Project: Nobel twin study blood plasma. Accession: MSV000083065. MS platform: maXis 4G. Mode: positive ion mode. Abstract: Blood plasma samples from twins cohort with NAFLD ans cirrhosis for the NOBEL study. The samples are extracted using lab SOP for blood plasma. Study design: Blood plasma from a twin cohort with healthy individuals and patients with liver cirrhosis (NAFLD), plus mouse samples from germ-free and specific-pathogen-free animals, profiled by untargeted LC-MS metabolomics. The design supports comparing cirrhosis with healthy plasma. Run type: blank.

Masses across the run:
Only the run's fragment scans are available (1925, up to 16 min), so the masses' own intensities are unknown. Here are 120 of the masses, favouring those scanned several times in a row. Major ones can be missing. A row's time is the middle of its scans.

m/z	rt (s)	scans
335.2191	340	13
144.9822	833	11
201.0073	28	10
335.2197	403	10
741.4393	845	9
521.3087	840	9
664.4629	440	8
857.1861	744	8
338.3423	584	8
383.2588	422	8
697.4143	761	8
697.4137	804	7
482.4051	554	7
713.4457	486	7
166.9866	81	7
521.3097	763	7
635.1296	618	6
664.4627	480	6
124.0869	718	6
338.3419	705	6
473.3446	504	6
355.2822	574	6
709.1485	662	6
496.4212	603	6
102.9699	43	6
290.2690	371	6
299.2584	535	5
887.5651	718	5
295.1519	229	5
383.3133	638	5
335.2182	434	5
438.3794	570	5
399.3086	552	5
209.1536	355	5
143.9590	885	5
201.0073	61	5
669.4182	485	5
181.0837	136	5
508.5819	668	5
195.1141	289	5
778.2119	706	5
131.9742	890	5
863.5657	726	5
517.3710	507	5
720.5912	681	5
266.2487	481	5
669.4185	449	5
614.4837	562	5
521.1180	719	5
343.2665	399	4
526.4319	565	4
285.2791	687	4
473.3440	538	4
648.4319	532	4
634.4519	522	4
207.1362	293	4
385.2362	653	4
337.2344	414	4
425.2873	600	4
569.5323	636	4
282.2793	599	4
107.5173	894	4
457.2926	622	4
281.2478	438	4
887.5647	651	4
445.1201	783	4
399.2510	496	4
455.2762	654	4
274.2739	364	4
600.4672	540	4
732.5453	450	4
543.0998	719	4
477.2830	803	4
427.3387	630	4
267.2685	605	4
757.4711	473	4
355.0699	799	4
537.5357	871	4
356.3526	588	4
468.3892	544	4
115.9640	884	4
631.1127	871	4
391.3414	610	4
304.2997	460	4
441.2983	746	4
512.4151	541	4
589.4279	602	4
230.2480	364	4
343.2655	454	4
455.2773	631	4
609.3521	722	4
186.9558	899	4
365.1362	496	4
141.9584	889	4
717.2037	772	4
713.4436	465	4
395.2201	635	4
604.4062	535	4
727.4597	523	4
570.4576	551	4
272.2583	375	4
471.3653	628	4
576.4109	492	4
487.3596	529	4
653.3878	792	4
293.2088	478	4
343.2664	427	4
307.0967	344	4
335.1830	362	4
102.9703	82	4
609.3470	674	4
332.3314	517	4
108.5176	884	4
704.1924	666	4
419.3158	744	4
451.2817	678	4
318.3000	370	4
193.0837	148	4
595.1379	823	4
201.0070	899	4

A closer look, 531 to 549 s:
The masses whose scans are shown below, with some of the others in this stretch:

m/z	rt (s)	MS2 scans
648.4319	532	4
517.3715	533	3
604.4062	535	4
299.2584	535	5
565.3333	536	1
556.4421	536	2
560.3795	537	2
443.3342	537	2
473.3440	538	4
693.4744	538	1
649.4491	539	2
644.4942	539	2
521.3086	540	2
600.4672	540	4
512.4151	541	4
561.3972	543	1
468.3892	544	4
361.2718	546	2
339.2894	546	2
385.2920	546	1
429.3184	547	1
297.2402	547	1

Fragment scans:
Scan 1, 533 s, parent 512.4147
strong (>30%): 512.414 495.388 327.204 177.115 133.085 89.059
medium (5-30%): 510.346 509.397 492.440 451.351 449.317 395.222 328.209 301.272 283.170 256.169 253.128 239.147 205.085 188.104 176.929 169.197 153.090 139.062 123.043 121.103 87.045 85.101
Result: Ion formula probably C26H58NO8+.

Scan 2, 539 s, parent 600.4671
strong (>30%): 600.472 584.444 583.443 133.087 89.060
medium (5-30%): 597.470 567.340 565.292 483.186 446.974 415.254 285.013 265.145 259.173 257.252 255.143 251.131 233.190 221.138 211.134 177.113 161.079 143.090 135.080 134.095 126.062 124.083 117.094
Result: Tentatively Polidocanol, CCCCCCCCCCCCOCCOCCOCCOCCOCCOCCOCCOCCOCCO or a related isomer (C30H62O10, [M+NH4]+).

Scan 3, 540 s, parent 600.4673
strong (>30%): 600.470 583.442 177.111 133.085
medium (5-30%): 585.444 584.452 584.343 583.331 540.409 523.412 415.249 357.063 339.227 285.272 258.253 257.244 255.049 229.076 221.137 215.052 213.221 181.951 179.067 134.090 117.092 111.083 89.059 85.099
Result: Tentatively Polidocanol, CCCCCCCCCCCCOCCOCCOCCOCCOCCOCCOCCOCCOCCO or a related isomer (C30H62O10, [M+NH4]+).

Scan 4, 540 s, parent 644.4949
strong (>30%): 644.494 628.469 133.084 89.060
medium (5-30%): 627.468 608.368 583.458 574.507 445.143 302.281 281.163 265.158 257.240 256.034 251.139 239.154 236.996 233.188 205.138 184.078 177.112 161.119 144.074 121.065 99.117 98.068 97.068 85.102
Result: Ion formula probably C32H70NO11+.

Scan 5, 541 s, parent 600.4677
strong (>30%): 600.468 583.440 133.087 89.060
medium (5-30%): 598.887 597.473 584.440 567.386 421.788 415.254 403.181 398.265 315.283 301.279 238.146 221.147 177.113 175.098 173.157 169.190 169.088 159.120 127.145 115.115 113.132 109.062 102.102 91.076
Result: Tentatively Polidocanol, CCCCCCCCCCCCOCCOCCOCCOCCOCCOCCOCCOCCOCCO or a related isomer (C30H62O10, [M+NH4]+).

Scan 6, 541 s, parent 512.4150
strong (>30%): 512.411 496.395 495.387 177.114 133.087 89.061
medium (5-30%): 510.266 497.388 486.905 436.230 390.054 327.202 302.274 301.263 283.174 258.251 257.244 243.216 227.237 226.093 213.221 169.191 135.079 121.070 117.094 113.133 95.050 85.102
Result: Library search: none. No formula scored well. Precursor loses NH3 to 495.387. By mass alone: 133.087 C6H13O3+, 113.133 C8H17+, 95.050 C6H7O+.

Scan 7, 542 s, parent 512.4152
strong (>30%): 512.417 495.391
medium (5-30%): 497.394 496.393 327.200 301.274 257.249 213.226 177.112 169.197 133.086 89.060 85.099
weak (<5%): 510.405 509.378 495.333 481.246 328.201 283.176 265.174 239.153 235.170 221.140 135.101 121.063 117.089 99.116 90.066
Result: Tentatively Dodecylheptaglycol, CCCCCCCCCCCCOCCOCCOCCOCCOCCOCCOCCO or a related isomer (C26H54O8, [M+NH4]+).

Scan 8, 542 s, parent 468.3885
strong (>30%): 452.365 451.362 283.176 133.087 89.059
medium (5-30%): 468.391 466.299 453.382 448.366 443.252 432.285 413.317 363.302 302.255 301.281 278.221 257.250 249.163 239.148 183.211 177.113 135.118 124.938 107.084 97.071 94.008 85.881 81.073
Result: Ion formula probably C24H54NO7+. This scan alone may not settle the call.
Chance of each structure for C24H50O7 [M+NH4]+:
Hexaethylene glycol monododecyl ether, CCCCCCCCCCCCOCCOCCOCCOCCOCCOCCO, p=32%
something else, p=68%

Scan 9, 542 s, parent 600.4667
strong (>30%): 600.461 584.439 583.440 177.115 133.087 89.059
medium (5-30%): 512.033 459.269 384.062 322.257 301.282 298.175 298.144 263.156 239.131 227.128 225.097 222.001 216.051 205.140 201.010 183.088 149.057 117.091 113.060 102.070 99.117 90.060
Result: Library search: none. No formula scored well. Precursor loses NH3 to 583.440. By mass alone: 117.091 C6H13O2+, 113.060 C6H9O2+, 99.117 C7H15+, 89.059 C4H9O2+.

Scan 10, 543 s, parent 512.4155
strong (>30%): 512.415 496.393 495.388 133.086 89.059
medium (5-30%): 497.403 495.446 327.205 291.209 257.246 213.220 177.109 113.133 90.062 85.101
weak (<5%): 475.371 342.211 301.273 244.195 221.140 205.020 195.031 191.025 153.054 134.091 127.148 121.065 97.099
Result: Ion formula probably C26H58NO8+. This scan alone may not settle the call.
Chance of each structure for C26H54O8 [M+NH4]+:
Dodecylheptaglycol, CCCCCCCCCCCCOCCOCCOCCOCCOCCOCCOCCO, p=24%
something else, p=76%

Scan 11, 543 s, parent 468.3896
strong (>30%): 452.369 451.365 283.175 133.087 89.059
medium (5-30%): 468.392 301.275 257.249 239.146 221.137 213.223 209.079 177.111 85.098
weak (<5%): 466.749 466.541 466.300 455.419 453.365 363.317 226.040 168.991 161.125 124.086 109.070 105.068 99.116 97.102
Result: Ion formula probably C24H54NO7+. This scan alone may not settle the call.
Chance of each structure for C24H50O7 [M+NH4]+:
Hexaethylene glycol monododecyl ether, CCCCCCCCCCCCOCCOCCOCCOCCOCCOCCO, p=32%
something else, p=68%

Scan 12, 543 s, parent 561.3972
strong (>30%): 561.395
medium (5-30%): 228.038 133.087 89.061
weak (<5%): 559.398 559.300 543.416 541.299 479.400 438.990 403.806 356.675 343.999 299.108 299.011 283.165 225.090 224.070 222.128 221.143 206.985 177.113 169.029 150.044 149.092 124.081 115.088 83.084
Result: C28H58NaO9+; most likely C28H58O9 as [M+Na]+. No structure assigned.

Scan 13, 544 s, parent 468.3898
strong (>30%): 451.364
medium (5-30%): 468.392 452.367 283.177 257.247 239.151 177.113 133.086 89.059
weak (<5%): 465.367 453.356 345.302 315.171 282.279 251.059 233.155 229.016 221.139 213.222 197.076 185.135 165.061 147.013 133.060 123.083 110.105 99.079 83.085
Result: Tentatively Hexaethylene glycol monododecyl ether, CCCCCCCCCCCCOCCOCCOCCOCCOCCOCCO or a related isomer (C24H50O7, [M+NH4]+). Class: Organooxygen compounds.

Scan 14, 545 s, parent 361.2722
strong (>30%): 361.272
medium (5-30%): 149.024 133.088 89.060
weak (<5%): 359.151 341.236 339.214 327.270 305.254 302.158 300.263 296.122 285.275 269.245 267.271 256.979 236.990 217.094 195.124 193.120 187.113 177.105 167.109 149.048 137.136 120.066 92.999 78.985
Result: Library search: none. No formula scored well. By mass alone: 120.066 C4H10NO3+, 89.060 C4H9O2+.

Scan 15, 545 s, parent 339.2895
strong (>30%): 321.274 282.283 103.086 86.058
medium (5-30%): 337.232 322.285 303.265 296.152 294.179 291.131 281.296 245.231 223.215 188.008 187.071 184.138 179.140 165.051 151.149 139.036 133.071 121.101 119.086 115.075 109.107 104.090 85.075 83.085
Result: Ion formula probably C21H39O3+. Much of the strong signal is not assigned to this ion.

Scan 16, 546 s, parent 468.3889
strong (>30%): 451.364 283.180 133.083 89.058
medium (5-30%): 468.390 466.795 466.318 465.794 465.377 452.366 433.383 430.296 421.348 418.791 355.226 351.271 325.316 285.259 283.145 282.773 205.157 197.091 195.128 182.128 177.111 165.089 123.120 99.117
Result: Tentatively Hexaethylene glycol monododecyl ether, CCCCCCCCCCCCOCCOCCOCCOCCOCCOCCO or a related isomer (C24H50O7, [M+NH4]+).

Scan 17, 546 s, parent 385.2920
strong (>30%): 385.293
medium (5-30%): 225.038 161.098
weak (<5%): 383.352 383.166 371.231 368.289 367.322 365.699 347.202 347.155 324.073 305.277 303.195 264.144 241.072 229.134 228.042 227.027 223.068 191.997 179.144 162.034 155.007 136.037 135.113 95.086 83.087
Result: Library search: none. No formula scored well. By mass alone: 135.113 C5H15N2O2+, 95.086 C7H11+.

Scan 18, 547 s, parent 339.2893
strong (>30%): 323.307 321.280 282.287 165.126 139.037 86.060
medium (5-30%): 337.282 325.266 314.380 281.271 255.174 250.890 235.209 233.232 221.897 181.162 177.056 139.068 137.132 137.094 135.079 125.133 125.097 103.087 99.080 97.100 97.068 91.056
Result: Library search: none. No formula scored well. By mass alone: 125.133 C9H17+, 103.087 C4H11N2O+, 86.060 C4H8NO+.

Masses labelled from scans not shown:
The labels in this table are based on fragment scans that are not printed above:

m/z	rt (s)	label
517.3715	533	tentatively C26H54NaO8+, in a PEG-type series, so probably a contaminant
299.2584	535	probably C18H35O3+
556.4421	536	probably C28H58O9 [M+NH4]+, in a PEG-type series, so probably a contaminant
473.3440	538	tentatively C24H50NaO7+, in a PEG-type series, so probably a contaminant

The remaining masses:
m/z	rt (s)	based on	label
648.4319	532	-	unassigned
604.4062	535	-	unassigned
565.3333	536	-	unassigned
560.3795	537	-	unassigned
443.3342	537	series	likely a PEG-type polymer or detergent, in a series 44.026 Da apart in neutral mass
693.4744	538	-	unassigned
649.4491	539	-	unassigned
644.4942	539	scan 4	tentatively C32H70NO11+, in a PEG-type series, so probably a contaminant
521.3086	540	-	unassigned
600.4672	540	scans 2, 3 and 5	tentatively Polidocanol or an isomer, C30H62O10 [M+NH4]+, usually a lab contaminant
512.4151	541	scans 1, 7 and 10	tentatively Dodecylheptaglycol or an isomer, C26H54O8 [M+NH4]+, usually a lab contaminant
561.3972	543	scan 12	probably C28H58O9 [M+Na]+, in a PEG-type series, so probably a contaminant
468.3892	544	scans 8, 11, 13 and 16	tentatively Hexaethylene glycol monododecyl ether or an isomer, C24H50O7 [M+NH4]+, usually a lab contaminant
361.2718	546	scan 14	unassigned
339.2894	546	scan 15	tentatively C21H39O3+ (the spectrum may be mixed)
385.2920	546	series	likely a PEG-type polymer or detergent, in a series 44.026 Da apart in neutral mass
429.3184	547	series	likely a PEG-type polymer or detergent, in a series 44.026 Da apart in neutral mass
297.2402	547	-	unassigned